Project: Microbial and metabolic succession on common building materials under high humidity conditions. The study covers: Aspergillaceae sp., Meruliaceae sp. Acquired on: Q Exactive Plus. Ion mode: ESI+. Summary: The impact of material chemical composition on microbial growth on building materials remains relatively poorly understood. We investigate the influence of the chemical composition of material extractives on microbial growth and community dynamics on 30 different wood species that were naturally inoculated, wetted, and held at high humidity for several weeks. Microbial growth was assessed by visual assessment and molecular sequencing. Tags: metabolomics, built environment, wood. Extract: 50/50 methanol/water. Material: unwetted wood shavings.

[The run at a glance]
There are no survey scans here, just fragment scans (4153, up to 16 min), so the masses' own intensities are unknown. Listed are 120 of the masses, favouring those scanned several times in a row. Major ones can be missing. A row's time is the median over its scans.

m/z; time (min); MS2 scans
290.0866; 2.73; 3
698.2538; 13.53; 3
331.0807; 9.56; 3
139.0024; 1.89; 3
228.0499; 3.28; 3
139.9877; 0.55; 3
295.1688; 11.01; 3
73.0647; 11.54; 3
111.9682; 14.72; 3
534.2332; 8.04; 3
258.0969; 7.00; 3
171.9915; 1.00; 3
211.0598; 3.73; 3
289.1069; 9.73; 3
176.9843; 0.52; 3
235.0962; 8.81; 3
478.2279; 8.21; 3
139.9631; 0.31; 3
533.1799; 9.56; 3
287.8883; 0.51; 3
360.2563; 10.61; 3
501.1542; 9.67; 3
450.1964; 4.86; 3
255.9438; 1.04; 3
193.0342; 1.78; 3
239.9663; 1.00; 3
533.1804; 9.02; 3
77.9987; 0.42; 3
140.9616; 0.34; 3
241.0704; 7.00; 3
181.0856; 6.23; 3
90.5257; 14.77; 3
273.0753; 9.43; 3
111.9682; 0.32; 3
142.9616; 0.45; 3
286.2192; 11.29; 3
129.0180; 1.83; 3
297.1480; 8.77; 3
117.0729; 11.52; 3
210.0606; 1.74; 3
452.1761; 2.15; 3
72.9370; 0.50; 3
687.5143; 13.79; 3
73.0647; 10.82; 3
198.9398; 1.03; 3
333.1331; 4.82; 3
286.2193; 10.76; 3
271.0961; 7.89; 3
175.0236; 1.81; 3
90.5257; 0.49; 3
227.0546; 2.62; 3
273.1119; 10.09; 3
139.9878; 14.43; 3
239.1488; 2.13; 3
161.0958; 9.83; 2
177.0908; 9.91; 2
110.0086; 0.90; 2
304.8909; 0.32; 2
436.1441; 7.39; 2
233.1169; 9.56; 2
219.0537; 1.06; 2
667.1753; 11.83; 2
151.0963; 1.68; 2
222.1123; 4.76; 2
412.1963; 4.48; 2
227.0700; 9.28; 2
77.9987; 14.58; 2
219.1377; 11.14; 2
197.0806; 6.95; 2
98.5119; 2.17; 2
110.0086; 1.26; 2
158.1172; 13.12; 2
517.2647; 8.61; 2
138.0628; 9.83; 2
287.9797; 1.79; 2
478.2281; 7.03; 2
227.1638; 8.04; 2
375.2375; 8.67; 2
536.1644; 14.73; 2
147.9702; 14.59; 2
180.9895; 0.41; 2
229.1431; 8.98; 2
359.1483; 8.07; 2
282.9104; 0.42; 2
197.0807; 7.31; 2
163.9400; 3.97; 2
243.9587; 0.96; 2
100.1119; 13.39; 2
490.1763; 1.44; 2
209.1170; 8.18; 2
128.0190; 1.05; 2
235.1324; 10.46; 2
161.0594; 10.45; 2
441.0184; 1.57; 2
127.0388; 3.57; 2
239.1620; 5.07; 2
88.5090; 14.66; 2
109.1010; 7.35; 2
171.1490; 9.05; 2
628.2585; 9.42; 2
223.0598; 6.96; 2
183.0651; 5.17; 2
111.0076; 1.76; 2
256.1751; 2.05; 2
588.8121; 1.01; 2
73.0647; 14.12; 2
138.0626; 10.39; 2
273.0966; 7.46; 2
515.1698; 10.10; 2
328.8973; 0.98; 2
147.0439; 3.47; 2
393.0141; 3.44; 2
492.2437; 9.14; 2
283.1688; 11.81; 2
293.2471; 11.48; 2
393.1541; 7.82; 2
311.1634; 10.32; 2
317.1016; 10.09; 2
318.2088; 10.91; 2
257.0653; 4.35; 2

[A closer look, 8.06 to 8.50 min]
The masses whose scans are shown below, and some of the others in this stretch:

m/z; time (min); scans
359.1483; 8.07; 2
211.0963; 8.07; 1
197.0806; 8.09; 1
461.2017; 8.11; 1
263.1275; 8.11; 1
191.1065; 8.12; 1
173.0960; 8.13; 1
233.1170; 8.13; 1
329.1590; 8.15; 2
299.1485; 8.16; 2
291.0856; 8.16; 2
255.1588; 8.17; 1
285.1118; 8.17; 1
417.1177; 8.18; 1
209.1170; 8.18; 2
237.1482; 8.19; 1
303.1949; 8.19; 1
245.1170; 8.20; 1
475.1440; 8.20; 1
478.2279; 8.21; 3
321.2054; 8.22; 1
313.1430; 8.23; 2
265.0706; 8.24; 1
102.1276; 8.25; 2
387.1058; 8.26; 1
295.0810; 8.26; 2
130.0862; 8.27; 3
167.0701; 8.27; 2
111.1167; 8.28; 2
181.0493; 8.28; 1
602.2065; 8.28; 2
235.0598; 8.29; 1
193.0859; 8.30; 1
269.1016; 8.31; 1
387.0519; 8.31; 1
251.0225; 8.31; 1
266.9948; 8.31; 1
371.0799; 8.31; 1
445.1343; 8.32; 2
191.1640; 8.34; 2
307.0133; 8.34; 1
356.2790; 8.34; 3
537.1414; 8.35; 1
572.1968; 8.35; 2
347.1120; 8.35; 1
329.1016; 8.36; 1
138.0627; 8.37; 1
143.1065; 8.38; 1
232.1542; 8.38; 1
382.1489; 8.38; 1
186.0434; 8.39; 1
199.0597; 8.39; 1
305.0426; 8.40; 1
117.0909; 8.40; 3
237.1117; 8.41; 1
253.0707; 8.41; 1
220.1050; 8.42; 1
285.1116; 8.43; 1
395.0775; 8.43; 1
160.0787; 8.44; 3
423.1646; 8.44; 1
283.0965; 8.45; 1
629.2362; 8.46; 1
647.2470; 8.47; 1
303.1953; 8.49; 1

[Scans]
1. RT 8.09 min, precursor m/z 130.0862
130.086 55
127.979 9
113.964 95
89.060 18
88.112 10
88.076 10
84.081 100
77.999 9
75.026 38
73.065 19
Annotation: Likely formula C6H11NO2 ([M+H]+, ion C6H12NO2+). (p = 0.97).
Candidates for C6H11NO2 [M+H]+, with the chance of each: Pipecolic acid, O=C(O)C1CCCCN1: 0.11; cycloleucine, NC1(C(=O)O)CCCC1: 0.04; other: 0.85
Peak assignments: 130.086 C6H12NO2+ precursor; 89.060 C4H9O2+ (loss of C2H3N); 88.076 C4H10NO+ (loss of C2H2O); 84.081 C5H10N+ (loss of CH2O2); 73.065 C4H9O+ (loss of C2H3NO)

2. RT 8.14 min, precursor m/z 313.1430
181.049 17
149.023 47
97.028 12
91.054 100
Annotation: Benzyl butyl phthalate, CCCCOC(=O)c1ccccc1C(=O)OCc1ccccc1 or a close isomer (C19H20O4, [M+H]+). (p = 0.96). Class: Benzene and substituted derivatives.
Candidates for C19H20O4 [M+H]+, with the chance of each: Benzyl butyl phthalate, CCCCOC(=O)c1ccccc1C(=O)OCc1ccccc1: 0.47; other: 0.53
Peak assignments: 181.049 C9H9O4+ (loss of C10H12); 149.023 C8H5O3+ (loss of C11H16O); 97.028 C5H5O2+; 91.054 C7H7+

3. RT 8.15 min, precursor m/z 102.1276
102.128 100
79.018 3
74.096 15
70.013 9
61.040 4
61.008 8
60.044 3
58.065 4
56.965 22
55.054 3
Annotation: Ion formula C6H16N+; adduct and structure open.

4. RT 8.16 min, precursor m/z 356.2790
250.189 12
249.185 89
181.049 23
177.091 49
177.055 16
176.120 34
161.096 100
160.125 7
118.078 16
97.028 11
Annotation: Tentatively 1,4-bis(2-tert-butylperoxypropan-2-yl)benzene, CC(C)(C)OOC(C)(C)c1ccc(C(C)(C)OOC(C)(C)C)cc1 (C20H34O4, [M+NH4]+). (p = 0.56).
Candidates for C20H34O4 [M+NH4]+, with the chance of each: 1,4-bis(2-tert-butylperoxypropan-2-yl)benzene, CC(C)(C)OOC(C)(C)c1ccc(C(C)(C)OOC(C)(C)C)cc1: 0.56; other: 0.44
Peak assignments: 177.091 C11H13O2+; 176.120 C12H16O+•; 161.096 C11H13O+; 118.078 C9H10+•; 97.028 C5H5O2+

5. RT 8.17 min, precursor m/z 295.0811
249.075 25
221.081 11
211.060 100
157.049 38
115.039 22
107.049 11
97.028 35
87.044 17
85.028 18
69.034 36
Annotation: Ion formula C14H15O7+; adduct and structure open. (p = 0.97).
Peak assignments: 249.075 C13H13O5+ (loss of CH2O2); 221.081 C12H13O4+ (loss of C2H2O3); 211.060 C10H11O5+ (loss of C4H4O2); 157.049 C7H9O4+ (loss of C7H6O3); 115.039 C5H7O3+ (loss of C9H8O4); 107.049 C7H7O+ (loss of C7H8O6); 97.028 C5H5O2+ (loss of C9H10O5); 87.044 C4H7O2+; 85.028 C4H5O2+; 69.034 C4H5O+

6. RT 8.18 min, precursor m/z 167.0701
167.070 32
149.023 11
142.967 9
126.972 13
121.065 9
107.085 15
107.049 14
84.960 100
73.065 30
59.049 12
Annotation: Likely formula C9H10O3 ([M+H]+, ion C9H11O3+). Much of the strong signal is not assigned to this ion.

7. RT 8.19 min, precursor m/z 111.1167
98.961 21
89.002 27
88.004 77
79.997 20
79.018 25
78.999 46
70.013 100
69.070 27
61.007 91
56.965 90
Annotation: Best ion formula, uncertain: C8H15+. May be an in-source fragment. Much of the strong signal is not assigned to this ion.

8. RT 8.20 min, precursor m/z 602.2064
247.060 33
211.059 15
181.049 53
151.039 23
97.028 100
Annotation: Tentatively COc1cc(OC2OC(CO)C(O)C(O)C2OC2OCC(O)(COC(=O)c3ccc(O)c(OC)c3)C2O)ccc1O or a related isomer (C26H32O15, [M+NH4]+). (p = 0.52). Class: Tannins.
Candidates for C26H32O15 [M+NH4]+, with the chance of each: COc1cc(OC2OC(CO)C(O)C(O)C2OC2OCC(O)(COC(=O)c3ccc(O)c(OC)c3)C2O)ccc1O: 0.21; COc1cc(C(=O)OCC2(O)COC(OC3C(Oc4ccc(O)cc4OC)OC(CO)C(O)C3O)C2O)ccc1O: 0.14; COc1cc(OC2OC(COC3OCC(O)(COC(=O)c4ccc(O)c(OC)c4)C3O)C(O)C(O)C2O)ccc1O: 0.04; other: 0.61
Peak assignments: 247.060 C13H11O5+; 211.059 C10H11O5+; 181.049 C9H9O4+; 151.039 C8H7O3+; 97.028 C5H5O2+

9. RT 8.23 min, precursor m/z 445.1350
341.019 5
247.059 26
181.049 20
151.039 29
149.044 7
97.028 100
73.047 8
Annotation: Best ion formula, uncertain: C19H25O12+. (p = 0.80). Class: Tannins.
Peak assignments: 247.059 C13H11O5+ (loss of C6H14O7); 181.049 C9H9O4+; 151.039 C8H7O3+; 149.044 C5H9O5+; 97.028 C5H5O2+

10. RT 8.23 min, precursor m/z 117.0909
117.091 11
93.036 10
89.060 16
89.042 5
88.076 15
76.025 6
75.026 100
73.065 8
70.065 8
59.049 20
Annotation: Ion formula C6H13O2+; adduct and structure open. Another ion of the same compound would help confirm this. Much of the strong signal is not assigned to this ion.

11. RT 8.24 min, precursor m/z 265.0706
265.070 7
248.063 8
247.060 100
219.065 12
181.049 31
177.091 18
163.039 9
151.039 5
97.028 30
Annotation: Ion formula C13H13O6+; adduct and structure open. (p = 0.99).
Peak assignments: 265.070 C13H13O6+ precursor; 247.060 C13H11O5+ (loss of H2O); 219.065 C12H11O4+ (loss of CH2O2); 181.049 C9H9O4+ (loss of C4H4O2); 177.091 C11H13O2+ (loss of C2O4); 163.039 C9H7O3+ (loss of C4H6O3); 151.039 C8H7O3+ (loss of C5H6O3); 97.028 C5H5O2+ (loss of C8H8O4)

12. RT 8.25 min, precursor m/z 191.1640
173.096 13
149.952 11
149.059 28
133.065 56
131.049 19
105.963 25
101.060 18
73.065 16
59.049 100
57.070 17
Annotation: Likely formula C10H22O3 ([M+H]+, ion C10H23O3+). Much of the strong signal is not assigned to this ion.

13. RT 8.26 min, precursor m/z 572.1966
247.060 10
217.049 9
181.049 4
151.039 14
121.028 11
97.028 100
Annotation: Tentatively COc1cc(C(=O)OCC2(O)COC(OC3C(Oc4ccc(O)cc4)OC(CO)C(O)C3O)C2O)ccc1O or a related isomer (C25H30O14, [M+NH4]+). (p = 0.52).
Candidates for C25H30O14 [M+NH4]+, with the chance of each: COc1cc(C(=O)OCC2(O)COC(OC3C(Oc4ccc(O)cc4)OC(CO)C(O)C3O)C2O)ccc1O: 0.15; COc1cc(OC2OC(CO)C(O)C(O)C2OC2OCC(O)(COC(=O)c3ccc(O)cc3)C2O)ccc1O: 0.04; other: 0.81
Peak assignments: 247.060 C13H11O5+; 217.049 C12H9O4+; 181.049 C9H9O4+; 151.039 C8H7O3+; 121.028 C7H5O2+; 97.028 C5H5O2+

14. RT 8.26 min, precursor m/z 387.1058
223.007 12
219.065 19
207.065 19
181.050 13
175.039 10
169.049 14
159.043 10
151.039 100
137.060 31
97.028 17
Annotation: Best ion formula, uncertain: C20H19O8+. A better scan would help confirm this. (p = 0.80).
Candidates for C20H18O8 [M+H]+, with the chance of each: COc1cc(C(=O)OCC#CCOC(=O)c2ccc(O)c(OC)c2)ccc1O: 0.15; 3,4-bis(4-hydroxy-3-methoxybenzoyl)oxolan-2-one, COc1cc(C(=O)C2COC(=O)C2C(=O)c2ccc(O)c(OC)c2)ccc1O: 0.03; other: 0.82
Peak assignments: 219.065 C12H11O4+ (loss of C8H8O4); 207.065 C11H11O4+ (loss of C9H8O4); 181.050 C9H9O4+; 175.039 C10H7O3+; 169.049 C8H9O4+; 159.043 C10H7O2+; 151.039 C8H7O3+; 137.060 C8H9O2+; 97.028 C5H5O2+

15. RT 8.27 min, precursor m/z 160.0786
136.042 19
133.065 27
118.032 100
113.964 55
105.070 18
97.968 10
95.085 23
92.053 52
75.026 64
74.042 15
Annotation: Mass differences fit C3H6 to 118.032. Small ions: 95.085 C7H11+.

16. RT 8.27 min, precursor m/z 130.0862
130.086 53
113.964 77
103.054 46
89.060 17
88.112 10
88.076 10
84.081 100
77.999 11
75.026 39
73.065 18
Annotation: Likely formula C6H11NO2 ([M+H]+, ion C6H12NO2+).

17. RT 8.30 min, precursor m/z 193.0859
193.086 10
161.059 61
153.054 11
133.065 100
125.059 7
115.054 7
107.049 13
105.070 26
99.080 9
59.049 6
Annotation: Ion formula C11H13O3+; adduct and structure open. (p = 1.00). Class: Phenols.
Peak assignments: 193.086 C11H13O3+ precursor; 161.059 C10H9O2+ (loss of CH4O); 153.054 C8H9O3+ (loss of C3H4); 133.065 C9H9O+ (loss of C2H4O2); 125.059 C7H9O2+ (loss of C4H4O); 115.054 C9H7+ (loss of C2H6O3); 107.049 C7H7O+ (loss of C4H6O2); 105.070 C8H9+ (loss of C3H4O3); 59.049 C3H7O+ (loss of C8H6O2)

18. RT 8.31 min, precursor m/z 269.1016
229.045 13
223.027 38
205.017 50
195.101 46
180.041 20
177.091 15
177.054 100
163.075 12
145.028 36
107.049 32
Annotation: Best ion formula, uncertain: C13H17O6+. (p = 0.84).
Peak assignments: 195.101 C11H15O3+ (loss of C2H2O3); 180.041 C9H8O4+•; 177.091 C11H13O2+ (loss of C2H4O4); 177.054 C10H9O3+ (loss of C3H8O3); 163.075 C10H11O2+ (loss of C3H6O4); 145.028 C9H5O2+; 107.049 C7H7O+ (loss of C6H10O5)

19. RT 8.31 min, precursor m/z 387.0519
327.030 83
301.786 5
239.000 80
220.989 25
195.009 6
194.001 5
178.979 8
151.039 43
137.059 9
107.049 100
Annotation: Mass differences fit C2H4O2 to 327.030. Formula candidates: C13H16N4O6PS+, score 0.08.

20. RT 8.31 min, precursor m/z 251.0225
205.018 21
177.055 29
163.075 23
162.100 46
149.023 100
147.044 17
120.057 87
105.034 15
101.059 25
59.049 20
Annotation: Mass differences fit CH2O2 to 205.018. Small ions: 59.049 C3H7O+.

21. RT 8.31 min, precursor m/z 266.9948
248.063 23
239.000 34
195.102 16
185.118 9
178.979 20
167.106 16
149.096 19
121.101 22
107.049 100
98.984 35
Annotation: Mass differences fit CO to 239.000.

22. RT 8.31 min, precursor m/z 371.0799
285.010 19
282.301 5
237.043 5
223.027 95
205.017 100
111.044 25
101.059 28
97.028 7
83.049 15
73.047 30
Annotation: Small ions: 111.044 C6H7O2+. Formula candidates: C17H15N4O4S+, score 0.10.

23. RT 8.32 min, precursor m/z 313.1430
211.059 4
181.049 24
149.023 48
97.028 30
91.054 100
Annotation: [M+H]+ of C19H20O4; probably Benzyl butyl phthalate, CCCCOC(=O)c1ccccc1C(=O)OCc1ccccc1 or a near isomer. (p = 0.87).
Candidates for C19H20O4 [M+H]+, with the chance of each: Benzyl butyl phthalate, CCCCOC(=O)c1ccccc1C(=O)OCc1ccccc1: 0.38; 1-O-benzyl 2-O-(2-methylpropyl) benzene-1,2-dicarboxylate, CC(C)COC(=O)c1ccccc1C(=O)OCc1ccccc1: 0.04; other: 0.58
Peak assignments: 181.049 C9H9O4+ (loss of C10H12); 149.023 C8H5O3+ (loss of C11H16O); 97.028 C5H5O2+; 91.054 C7H7+

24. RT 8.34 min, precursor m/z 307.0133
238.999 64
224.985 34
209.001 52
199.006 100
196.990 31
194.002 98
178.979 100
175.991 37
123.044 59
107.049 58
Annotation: Formula candidates: C11H7N4O5S+, score 0.59. Top candidate: [M+H]+ of C11H6N4O5S. If C11H7N4O5S+: fragment formulas: 224.985 C9H5O5S+, 209.001 C8H5N2O3S+, 196.990 C8H5O4S+, 194.002 C7H4N3O2S+.

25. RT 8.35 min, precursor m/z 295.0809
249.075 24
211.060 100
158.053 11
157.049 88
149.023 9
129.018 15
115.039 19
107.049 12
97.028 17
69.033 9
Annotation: Ion formula C14H15O7+; adduct and structure open. (p = 0.97).
Peak assignments: 249.075 C13H13O5+ (loss of CH2O2); 211.060 C10H11O5+ (loss of C4H4O2); 157.049 C7H9O4+ (loss of C7H6O3); 149.023 C8H5O3+ (loss of C6H10O4); 129.018 C5H5O4+ (loss of C9H10O3); 115.039 C5H7O3+ (loss of C9H8O4); 107.049 C7H7O+ (loss of C7H8O6); 97.028 C5H5O2+ (loss of C9H10O5); 69.033 C4H5O+

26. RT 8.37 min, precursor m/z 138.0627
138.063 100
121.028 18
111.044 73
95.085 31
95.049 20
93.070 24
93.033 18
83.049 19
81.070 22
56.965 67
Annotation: No confident match or formula.

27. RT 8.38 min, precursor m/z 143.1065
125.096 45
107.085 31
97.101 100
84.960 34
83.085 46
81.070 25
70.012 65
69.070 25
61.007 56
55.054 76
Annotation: Likely formula C8H14O2 ([M+H]+, ion C8H15O2+). (p = 0.93).
Candidates for C8H14O2 [M+H]+, with the chance of each: Cyclohexyl acetate, CC(=O)OC1CCCCC1: 0.06; CCCC1CCCC(=O)O1: 0.04; other: 0.90
Peak assignments: 125.096 C8H13O+ (loss of H2O); 107.085 C8H11+ (loss of 2 H2O); 97.101 C7H13+ (loss of CH2O2); 83.085 C6H11+ (loss of C2H4O2); 81.070 C6H9+ (loss of C2H6O2); 69.070 C5H9+ (loss of C3H6O2); 55.054 C4H7+ (loss of C4H8O2)

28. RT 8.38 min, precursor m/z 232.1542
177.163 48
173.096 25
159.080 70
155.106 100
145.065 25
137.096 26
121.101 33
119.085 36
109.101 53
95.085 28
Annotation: Ion formula C11H22NO4+; adduct and structure open. (p = 0.98).
Peak assignments: 155.106 C9H15O2+ (loss of C2H7NO2); 137.096 C9H13O+; 121.101 C9H13+; 119.085 C9H11+; 109.101 C8H13+ (loss of C3H9NO4); 95.085 C7H11+ (loss of C4H11NO4)

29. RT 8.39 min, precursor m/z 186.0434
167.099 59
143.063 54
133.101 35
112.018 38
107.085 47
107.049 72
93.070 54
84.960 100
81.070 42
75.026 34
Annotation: Small ions: 107.085 C8H11+, 107.049 C7H7O+, 81.070 C6H9+.

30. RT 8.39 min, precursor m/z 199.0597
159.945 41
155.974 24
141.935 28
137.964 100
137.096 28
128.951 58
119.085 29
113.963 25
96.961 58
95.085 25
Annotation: Ion formula C9H11O5+; adduct and structure open. A better scan would help confirm this. Much of the strong signal is not assigned to this ion.

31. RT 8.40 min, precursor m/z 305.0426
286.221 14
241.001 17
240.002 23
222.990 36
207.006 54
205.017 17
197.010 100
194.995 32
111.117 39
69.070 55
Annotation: Small ions: 69.070 C5H9+.

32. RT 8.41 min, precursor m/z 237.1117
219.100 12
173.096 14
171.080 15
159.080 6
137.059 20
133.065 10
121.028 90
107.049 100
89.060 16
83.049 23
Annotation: Likely formula C13H16O4 ([M+H]+, ion C13H17O4+). (p = 0.98).
Peak assignments: 219.100 C13H15O3+ (loss of H2O); 173.096 C12H13O+ (loss of CH2O2 + H2O); 171.080 C12H11O+; 159.080 C11H11O+ (loss of C2H6O3); 137.059 C8H9O2+ (loss of C5H8O2); 133.065 C9H9O+ (loss of C4H8O3); 121.028 C7H5O2+ (loss of C6H12O2); 107.049 C7H7O+ (loss of C6H10O3); 89.060 C4H9O2+ (loss of C9H8O2); 83.049 C5H7O+ (loss of C8H10O3)

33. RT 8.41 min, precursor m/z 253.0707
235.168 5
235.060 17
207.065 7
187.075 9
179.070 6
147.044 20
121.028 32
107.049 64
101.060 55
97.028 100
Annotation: Best ion formula, uncertain: C12H13O6+. (p = 0.86).
Peak assignments: 235.060 C12H11O5+ (loss of H2O); 207.065 C11H11O4+ (loss of CH2O2); 179.070 C10H11O3+ (loss of C2H2O3); 147.044 C9H7O2+ (loss of C3H6O4); 121.028 C7H5O2+ (loss of C5H8O4); 107.049 C7H7O+ (loss of C5H6O5); 101.060 C5H9O2+ (loss of C7H4O4); 97.028 C5H5O2+ (loss of C7H8O4)

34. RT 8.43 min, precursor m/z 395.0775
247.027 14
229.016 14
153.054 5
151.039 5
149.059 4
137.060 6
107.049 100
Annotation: Small ions: 107.049 C7H7O+. Formula candidates: C18H19O8S+, score 0.28; C16H20NaO8S+, score 0.09.

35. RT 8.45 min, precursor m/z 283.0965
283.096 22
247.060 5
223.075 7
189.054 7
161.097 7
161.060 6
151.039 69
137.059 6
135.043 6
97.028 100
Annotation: Ion formula C17H15O4+; adduct and structure open. (p = 0.91).
Peak assignments: 283.096 C17H15O4+ precursor; 223.075 C15H11O2+ (loss of C2H4O2); 189.054 C11H9O3+ (loss of C6H6O); 161.060 C10H9O2+ (loss of C7H6O2); 151.039 C8H7O3+ (loss of C9H8O); 137.059 C8H9O2+ (loss of C9H6O2); 135.043 C8H7O2+ (loss of C9H8O2); 97.028 C5H5O2+ (loss of C12H10O2)

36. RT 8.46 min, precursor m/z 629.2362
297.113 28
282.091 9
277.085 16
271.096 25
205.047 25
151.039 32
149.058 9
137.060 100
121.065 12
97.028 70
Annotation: Small ions: 121.065 C8H9O+, 97.028 C5H5O2+.

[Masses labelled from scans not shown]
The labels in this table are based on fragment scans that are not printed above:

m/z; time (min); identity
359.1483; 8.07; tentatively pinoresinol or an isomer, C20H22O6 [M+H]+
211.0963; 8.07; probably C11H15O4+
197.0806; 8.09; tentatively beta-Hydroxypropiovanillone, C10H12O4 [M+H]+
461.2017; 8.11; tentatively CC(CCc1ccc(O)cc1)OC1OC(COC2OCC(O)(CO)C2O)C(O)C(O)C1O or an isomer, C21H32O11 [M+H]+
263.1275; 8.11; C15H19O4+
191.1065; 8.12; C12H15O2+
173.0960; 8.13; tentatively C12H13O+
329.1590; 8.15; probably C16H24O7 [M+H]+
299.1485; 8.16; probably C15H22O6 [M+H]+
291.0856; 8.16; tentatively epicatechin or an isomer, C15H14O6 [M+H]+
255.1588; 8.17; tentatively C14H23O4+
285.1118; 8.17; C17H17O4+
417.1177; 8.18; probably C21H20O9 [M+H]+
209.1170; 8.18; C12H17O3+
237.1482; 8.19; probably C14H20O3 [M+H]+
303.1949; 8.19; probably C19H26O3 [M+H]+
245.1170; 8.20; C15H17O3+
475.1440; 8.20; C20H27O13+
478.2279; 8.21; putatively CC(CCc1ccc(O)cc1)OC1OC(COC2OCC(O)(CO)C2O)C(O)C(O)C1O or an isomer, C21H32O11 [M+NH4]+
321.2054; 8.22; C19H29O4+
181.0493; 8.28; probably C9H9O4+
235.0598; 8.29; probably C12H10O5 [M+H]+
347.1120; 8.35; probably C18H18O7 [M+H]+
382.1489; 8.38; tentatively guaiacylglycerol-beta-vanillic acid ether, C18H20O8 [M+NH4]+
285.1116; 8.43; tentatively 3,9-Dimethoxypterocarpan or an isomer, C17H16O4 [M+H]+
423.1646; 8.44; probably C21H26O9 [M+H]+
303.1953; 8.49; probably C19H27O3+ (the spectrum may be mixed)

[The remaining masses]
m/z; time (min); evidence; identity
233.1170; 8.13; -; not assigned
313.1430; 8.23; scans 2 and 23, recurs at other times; Benzyl butyl phthalate or an isomer, C19H20O4 [M+H]+, usually a lab contaminant (perhaps background, or a peak's tail)
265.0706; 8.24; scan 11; C13H13O6+
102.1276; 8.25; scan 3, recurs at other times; probably C6H16N+ (perhaps background, or a peak's tail)
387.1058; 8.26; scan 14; tentatively C20H19O8+
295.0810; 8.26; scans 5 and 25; C14H15O7+
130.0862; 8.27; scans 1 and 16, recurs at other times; probably C6H11NO2 [M+H]+ (perhaps background, or a peak's tail)
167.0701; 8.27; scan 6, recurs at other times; probably C9H10O3 [M+H]+ (the spectrum may be mixed) (perhaps background, or a peak's tail)
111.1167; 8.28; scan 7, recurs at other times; tentatively C8H15+ (the spectrum may be mixed) (perhaps background, or a peak's tail)
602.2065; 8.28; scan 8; tentatively COc1cc(OC2OC(CO)C(O)C(O)C2OC2OCC(O)(COC(=O)c3ccc(O)c(OC)c3)C2O)ccc1O or an isomer, C26H32O15 [M+NH4]+
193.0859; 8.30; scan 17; C11H13O3+
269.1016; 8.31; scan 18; tentatively C13H17O6+
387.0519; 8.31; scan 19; not assigned
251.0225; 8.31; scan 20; not assigned
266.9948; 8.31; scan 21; not assigned
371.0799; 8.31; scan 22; not assigned
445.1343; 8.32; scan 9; tentatively C19H25O12+
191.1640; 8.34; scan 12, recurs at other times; probably C10H22O3 [M+H]+ (the spectrum may be mixed) (perhaps background, or a peak's tail)
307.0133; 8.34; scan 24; not assigned
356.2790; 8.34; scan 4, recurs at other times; tentatively 1,4-bis(2-tert-butylperoxypropan-2-yl)benzene, C20H34O4 [M+NH4]+, usually a lab contaminant (perhaps background, or a peak's tail)
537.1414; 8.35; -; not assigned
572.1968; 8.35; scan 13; tentatively COc1cc(C(=O)OCC2(O)COC(OC3C(Oc4ccc(O)cc4)OC(CO)C(O)C3O)C2O)ccc1O or an isomer, C25H30O14 [M+NH4]+
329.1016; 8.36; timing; probably [M+H-2H2O]+ of the molecule that gives 382.1489 (tentatively guaiacylglycerol-beta-vanillic acid ether)
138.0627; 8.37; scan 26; not assigned
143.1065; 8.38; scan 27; probably C8H14O2 [M+H]+
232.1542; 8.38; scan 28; C11H22NO4+
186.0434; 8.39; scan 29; not assigned
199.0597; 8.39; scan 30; probably C9H11O5+ (the spectrum may be mixed)
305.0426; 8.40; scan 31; not assigned
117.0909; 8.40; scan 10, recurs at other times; probably C6H13O2+ (the spectrum may be mixed) (perhaps background, or a peak's tail)
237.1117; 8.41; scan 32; probably C13H16O4 [M+H]+
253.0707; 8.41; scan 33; tentatively C12H13O6+
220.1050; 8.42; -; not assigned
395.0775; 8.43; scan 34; not assigned
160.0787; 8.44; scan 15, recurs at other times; not assigned (perhaps background, or a peak's tail)
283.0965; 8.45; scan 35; C17H15O4+
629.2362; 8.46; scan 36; not assigned
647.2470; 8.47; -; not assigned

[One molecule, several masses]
- At 8.38 min, 2 masses probably come from one molecule, tentatively guaiacylglycerol-beta-vanillic acid ether (C18H20O8): 382.1489 [M+NH4]+ and 329.1016 [M+H-2H2O]+.